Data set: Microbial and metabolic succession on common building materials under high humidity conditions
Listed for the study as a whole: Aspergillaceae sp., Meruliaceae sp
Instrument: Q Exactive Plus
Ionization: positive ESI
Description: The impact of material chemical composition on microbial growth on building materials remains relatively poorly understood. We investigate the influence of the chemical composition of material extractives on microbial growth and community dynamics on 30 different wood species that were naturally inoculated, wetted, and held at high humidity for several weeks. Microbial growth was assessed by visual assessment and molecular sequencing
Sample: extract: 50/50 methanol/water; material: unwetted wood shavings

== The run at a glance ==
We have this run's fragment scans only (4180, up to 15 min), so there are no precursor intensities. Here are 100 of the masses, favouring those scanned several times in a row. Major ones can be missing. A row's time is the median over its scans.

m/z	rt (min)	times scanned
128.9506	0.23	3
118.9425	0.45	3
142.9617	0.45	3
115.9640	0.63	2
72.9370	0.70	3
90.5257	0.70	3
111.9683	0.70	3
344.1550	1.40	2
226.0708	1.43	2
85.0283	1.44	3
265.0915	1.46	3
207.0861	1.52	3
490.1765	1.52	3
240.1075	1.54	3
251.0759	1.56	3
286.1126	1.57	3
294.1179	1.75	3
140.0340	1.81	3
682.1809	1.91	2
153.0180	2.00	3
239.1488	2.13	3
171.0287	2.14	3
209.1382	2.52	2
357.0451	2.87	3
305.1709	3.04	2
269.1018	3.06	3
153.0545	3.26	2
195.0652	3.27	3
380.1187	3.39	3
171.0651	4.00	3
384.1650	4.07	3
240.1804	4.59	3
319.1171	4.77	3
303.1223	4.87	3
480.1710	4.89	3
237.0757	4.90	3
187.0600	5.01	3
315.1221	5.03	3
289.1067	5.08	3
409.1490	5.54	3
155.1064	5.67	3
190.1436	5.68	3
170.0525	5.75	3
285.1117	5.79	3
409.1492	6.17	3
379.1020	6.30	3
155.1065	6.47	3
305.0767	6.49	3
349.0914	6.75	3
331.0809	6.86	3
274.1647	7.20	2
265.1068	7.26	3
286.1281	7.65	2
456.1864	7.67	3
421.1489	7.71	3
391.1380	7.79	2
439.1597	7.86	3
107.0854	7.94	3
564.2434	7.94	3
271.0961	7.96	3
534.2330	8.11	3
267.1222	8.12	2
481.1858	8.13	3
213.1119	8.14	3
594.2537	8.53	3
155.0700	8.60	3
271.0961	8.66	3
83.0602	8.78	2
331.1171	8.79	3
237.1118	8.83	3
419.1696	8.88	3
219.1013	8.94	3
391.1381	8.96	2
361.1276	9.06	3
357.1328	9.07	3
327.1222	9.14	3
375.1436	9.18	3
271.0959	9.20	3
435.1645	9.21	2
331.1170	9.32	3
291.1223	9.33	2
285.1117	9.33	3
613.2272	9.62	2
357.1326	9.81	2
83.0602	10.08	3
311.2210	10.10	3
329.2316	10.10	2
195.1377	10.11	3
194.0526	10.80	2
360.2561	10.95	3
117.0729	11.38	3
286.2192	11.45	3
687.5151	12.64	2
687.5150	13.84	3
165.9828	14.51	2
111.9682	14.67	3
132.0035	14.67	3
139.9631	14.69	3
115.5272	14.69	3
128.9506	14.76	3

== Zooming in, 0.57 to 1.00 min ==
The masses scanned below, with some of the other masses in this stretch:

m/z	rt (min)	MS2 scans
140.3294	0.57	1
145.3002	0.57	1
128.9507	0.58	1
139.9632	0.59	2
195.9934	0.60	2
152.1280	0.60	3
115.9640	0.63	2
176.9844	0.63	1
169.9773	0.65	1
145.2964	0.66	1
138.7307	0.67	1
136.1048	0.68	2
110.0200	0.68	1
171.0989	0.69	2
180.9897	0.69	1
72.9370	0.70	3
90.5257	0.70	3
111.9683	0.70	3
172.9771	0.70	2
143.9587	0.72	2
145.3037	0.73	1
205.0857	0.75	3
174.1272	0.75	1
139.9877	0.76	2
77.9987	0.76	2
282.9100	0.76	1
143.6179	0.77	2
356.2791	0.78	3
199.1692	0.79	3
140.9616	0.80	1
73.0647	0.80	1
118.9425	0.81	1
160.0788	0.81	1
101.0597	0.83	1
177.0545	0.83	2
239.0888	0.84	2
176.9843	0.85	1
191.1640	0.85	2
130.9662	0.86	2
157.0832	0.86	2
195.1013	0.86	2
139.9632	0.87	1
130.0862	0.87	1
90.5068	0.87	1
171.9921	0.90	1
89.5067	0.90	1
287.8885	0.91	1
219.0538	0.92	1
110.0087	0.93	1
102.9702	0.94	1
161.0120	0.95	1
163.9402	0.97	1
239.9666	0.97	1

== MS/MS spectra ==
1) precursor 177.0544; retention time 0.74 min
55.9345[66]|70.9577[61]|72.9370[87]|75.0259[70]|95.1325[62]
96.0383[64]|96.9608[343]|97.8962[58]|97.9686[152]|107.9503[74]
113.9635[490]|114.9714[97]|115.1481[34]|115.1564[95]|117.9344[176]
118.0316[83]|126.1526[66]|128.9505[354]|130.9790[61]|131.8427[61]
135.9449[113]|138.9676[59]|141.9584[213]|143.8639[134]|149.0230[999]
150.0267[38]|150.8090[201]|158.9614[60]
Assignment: [M+H-H2O]+ of C10H10O4; probably Monoethyl phthalate, CCOC(=O)c1ccccc1C(=O)O or a near isomer. Some main peaks are unassigned, so the spectrum may be mixed.

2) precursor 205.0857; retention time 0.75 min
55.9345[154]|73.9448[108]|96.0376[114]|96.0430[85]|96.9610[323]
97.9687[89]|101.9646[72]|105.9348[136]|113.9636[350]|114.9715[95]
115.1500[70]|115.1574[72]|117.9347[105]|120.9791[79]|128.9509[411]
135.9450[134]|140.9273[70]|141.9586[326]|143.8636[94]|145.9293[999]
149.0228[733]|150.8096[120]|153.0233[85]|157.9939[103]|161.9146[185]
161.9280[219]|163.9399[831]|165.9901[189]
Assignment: Ion formula probably C12H13O3+. Some main peaks are unassigned, so the spectrum may be mixed.

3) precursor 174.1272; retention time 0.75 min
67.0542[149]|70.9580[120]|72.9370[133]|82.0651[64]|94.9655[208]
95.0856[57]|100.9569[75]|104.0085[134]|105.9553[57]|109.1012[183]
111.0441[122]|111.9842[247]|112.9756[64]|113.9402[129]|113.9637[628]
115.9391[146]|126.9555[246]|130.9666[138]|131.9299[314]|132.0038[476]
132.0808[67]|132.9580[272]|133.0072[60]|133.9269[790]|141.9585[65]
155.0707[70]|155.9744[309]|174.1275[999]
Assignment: Ion formula probably C12H16N+. The call may need more than this one scan. Some main peaks are unassigned, so the spectrum may be mixed.

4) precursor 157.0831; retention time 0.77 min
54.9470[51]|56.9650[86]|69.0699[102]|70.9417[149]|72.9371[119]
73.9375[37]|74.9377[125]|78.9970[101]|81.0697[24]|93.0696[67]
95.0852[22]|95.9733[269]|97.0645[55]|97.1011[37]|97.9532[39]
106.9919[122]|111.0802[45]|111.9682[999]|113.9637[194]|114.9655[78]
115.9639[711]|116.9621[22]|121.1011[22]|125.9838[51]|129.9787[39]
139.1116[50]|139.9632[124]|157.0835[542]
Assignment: Ion formula probably C6H14NaO3+. This ion alone may not settle the call. Some main peaks are unassigned, so the spectrum may be mixed.

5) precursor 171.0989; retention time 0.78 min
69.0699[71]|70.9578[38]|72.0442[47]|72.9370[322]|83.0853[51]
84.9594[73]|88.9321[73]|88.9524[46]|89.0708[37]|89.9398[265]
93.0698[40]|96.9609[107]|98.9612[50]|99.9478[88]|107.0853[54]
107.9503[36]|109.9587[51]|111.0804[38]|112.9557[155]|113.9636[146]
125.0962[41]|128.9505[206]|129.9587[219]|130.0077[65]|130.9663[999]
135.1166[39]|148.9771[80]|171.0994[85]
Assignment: Composition C7H16NaO3+; not identified further. This ion alone may not settle the call. Some main peaks are unassigned, so the spectrum may be mixed.

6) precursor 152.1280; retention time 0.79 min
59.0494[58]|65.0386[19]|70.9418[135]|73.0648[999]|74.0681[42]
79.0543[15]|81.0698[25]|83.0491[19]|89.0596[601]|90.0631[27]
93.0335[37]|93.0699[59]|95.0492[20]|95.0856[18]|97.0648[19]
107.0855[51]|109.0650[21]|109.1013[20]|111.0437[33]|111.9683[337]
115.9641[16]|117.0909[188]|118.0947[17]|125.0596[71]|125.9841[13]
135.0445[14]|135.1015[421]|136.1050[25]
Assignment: [M+NH4]+ of C6H14O3; a weak lead is 2-(2-Ethoxyethoxy)ethanol, CCOCCOCCO or something close to it. Confidence 0.51.
Structure candidates for C6H14O3 [M+NH4]+, most likely first:
- 2-(2-Ethoxyethoxy)ethanol, CCOCCOCCO, p=0.39
- other, p=0.61
Peak formulas, by exact mass:
- 135.1015 C6H15O3+
- 117.0909 C6H13O2+
- 89.0596 C4H9O2+
- 73.0648 C4H9O+
- 59.0494 C3H7O+

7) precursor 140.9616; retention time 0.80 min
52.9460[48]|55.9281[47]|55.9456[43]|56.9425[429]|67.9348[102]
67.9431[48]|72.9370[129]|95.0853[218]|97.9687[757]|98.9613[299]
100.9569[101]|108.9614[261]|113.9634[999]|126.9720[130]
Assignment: Reads as inorganic or metal-containing ion. Confidence 0.80.

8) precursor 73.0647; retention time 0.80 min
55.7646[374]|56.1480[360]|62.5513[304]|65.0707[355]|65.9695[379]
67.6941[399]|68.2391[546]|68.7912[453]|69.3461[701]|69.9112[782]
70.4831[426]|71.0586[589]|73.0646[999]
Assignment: Likely formula C4H8O ([M+H]+, ion C4H9O+).

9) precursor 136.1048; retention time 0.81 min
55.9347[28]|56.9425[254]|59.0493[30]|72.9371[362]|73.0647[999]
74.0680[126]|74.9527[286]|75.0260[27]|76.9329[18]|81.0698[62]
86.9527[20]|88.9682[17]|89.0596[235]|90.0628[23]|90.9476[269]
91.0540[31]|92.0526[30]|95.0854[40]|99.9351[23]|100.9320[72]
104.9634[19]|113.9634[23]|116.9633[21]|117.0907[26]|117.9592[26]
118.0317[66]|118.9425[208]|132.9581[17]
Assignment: Composition C6H15O3+; not identified further. What was isolated is the M+1 isotope of that ion.

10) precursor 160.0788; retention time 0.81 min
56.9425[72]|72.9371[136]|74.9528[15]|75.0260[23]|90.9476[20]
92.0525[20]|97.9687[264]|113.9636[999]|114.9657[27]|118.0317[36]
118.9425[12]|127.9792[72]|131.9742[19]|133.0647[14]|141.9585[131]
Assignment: Reads as inorganic or metal-containing ion. Confidence 0.80.

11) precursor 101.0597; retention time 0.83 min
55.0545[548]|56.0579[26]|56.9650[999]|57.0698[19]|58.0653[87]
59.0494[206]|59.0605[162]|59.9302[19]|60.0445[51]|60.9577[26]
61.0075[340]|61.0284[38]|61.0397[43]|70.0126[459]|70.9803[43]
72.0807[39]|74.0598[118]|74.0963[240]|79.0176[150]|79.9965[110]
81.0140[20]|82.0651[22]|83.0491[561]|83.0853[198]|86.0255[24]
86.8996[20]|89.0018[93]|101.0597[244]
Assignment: Likely formula C5H8O2 ([M+H]+, ion C5H9O2+). Some main peaks are unassigned, so the spectrum may be mixed.

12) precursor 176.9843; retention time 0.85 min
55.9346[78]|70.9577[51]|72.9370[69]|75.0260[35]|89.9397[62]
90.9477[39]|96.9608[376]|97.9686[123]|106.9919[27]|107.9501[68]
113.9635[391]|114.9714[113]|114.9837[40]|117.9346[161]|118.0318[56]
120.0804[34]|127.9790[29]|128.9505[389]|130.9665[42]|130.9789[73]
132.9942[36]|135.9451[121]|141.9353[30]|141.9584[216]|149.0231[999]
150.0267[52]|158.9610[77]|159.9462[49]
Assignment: Reads as inorganic or metal-containing ion. Confidence 0.80.

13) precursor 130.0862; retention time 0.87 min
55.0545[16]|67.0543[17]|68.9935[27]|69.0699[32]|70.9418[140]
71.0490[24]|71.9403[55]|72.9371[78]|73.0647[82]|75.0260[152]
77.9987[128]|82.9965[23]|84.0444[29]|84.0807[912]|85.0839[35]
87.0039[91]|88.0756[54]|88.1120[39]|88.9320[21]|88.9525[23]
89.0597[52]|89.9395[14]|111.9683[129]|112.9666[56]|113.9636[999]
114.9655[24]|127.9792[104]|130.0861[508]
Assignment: Likely formula C6H11NO2 ([M+H]+, ion C6H12NO2+).

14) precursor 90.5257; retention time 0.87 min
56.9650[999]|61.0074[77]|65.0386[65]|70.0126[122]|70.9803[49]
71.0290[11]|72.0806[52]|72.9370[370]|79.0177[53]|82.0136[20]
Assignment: No confident match or formula.

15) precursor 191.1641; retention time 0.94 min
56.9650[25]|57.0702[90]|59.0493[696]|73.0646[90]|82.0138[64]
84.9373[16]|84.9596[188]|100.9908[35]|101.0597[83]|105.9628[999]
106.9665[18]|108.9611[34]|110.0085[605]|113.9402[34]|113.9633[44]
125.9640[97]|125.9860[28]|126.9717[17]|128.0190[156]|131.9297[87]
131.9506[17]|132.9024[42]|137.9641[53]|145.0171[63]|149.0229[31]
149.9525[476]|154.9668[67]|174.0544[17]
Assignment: Likely formula C10H22O3 ([M+H]+, ion C10H23O3+). Some main peaks are unassigned, so the spectrum may be mixed.

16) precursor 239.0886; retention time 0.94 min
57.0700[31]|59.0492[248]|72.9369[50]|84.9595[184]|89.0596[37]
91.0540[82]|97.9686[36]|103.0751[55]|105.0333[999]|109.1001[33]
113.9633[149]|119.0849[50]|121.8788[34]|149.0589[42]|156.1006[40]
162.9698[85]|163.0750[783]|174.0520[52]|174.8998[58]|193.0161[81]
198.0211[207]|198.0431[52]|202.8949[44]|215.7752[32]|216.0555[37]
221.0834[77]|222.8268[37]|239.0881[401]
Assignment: [M+Na]+ of C10H16O5; best candidate, uncertain: Lactone G (AA-DEG), O=C1CCCCC(=O)OCCOCCO1. This ion alone may not settle the call. Confidence 0.63.
Peak formulas, by exact mass:
- 239.0881 C10H16NaO5+ precursor
- 163.0750 C10H11O2+
- 149.0589 C9H9O2+
- 119.0849 C9H11+
- 105.0333 C7H5O+
- 103.0751 C5H11O2+
- 91.0540 C7H7+
- 59.0492 C3H7O+

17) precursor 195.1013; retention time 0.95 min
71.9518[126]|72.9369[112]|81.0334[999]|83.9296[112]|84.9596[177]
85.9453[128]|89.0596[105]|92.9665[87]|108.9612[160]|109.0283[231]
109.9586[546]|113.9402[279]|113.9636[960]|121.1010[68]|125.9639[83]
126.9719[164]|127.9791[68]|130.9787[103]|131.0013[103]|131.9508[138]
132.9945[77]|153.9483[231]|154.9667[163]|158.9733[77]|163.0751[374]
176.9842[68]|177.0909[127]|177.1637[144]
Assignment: Likely formula C11H14O3 ([M+H]+, ion C11H15O3+). Some main peaks are unassigned, so the spectrum may be mixed.

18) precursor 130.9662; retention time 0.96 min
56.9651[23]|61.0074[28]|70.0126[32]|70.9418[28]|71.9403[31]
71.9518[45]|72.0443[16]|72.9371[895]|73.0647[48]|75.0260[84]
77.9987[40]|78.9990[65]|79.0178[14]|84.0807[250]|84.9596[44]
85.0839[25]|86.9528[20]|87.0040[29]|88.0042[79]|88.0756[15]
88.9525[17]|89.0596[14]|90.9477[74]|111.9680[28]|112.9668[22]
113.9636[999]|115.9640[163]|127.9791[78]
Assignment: Likely iron adduct ion: FeC2H5NO2+. Confidence 0.96.

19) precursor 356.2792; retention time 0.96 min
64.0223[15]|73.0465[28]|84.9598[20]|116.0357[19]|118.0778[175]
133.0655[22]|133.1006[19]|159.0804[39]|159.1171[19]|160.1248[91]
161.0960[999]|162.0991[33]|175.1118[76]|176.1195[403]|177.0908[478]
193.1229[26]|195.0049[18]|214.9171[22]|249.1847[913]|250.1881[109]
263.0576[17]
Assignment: [M+NH4]+ of C20H34O4; best candidate, uncertain: 1,4-bis(2-tert-butylperoxypropan-2-yl)benzene, CC(C)(C)OOC(C)(C)c1ccc(C(C)(C)OOC(C)(C)C)cc1. Confidence 0.57.
Structure candidates for C20H34O4 [M+NH4]+, most likely first:
- 1,4-bis(2-tert-butylperoxypropan-2-yl)benzene, CC(C)(C)OOC(C)(C)c1ccc(C(C)(C)OOC(C)(C)C)cc1, p=0.57
- other, p=0.43
Peak formulas, by exact mass:
- 177.0908 C11H13O2+
- 176.1195 C12H16O+•
- 175.1118 C12H15O+
- 161.0960 C11H13O+
- 118.0778 C9H10+•

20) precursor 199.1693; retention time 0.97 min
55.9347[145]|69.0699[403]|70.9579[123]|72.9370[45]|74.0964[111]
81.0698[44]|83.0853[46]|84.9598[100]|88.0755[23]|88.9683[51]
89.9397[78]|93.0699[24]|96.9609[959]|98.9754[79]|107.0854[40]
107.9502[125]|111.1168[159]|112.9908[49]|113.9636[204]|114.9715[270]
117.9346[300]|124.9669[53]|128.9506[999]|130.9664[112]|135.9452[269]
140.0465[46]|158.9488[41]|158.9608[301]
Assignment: Ion formula probably C12H23O2+. Some main peaks are unassigned, so the spectrum may be mixed.

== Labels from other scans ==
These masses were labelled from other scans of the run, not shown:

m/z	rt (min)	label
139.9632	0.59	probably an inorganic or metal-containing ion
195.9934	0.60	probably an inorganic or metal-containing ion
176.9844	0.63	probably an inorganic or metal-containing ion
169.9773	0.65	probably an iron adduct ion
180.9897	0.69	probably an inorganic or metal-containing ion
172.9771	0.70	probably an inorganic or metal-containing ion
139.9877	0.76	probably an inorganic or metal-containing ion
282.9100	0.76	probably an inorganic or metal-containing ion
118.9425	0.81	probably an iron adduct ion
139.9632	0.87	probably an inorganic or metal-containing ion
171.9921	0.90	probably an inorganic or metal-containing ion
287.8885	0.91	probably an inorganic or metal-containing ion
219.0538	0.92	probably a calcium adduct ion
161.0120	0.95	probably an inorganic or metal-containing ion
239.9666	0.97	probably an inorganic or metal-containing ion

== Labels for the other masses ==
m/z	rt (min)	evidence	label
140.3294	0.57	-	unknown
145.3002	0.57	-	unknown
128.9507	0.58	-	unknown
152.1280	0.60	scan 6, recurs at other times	tentatively 2-(2-Ethoxyethoxy)ethanol or an isomer, C6H14O3 [M+NH4]+, usually a lab contaminant (perhaps background, or a peak's tail)
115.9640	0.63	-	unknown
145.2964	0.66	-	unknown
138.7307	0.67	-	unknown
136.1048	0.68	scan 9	perhaps an isotope peak of C6H15O3+
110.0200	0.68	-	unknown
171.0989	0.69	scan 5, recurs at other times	probably C7H16NaO3+ (the spectrum may be mixed) (perhaps background, or a peak's tail)
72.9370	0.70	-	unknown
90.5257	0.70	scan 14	unknown
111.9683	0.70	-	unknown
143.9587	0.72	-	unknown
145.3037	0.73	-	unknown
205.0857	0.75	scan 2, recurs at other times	tentatively C12H13O3+ (the spectrum may be mixed) (perhaps background, or a peak's tail)
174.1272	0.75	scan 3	tentatively C12H16N+ (the spectrum may be mixed)
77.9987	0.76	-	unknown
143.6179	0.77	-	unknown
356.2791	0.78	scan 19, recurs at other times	tentatively 1,4-bis(2-tert-butylperoxypropan-2-yl)benzene, C20H34O4 [M+NH4]+, usually a lab contaminant (perhaps background, or a peak's tail)
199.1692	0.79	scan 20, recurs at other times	tentatively C12H23O2+ (the spectrum may be mixed) (perhaps background, or a peak's tail)
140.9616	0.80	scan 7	probably an inorganic or metal-containing ion
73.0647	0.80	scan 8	probably C4H8O [M+H]+
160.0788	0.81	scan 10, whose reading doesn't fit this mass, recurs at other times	unknown (perhaps background, or a peak's tail)
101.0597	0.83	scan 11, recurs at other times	probably C5H8O2 [M+H]+ (the spectrum may be mixed) (perhaps background, or a peak's tail)
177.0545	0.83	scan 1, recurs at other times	likely Monoethyl phthalate or an isomer, C10H10O4 [M+H-H2O]+ (the spectrum may be mixed), usually a lab contaminant (perhaps background, or a peak's tail)
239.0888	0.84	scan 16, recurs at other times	tentatively Lactone G (AA-DEG), C10H16O5 [M+Na]+, usually a lab contaminant (perhaps background, or a peak's tail)
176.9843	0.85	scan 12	probably an inorganic or metal-containing ion
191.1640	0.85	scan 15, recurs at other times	probably C10H22O3 [M+H]+ (the spectrum may be mixed) (perhaps background, or a peak's tail)
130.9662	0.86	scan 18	probably an iron adduct ion
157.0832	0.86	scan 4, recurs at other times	tentatively C6H14NaO3+ (the spectrum may be mixed) (perhaps background, or a peak's tail)
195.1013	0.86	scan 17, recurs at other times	probably C11H14O3 [M+H]+ (the spectrum may be mixed) (perhaps background, or a peak's tail)
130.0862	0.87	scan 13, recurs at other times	probably C6H11NO2 [M+H]+ (perhaps background, or a peak's tail)
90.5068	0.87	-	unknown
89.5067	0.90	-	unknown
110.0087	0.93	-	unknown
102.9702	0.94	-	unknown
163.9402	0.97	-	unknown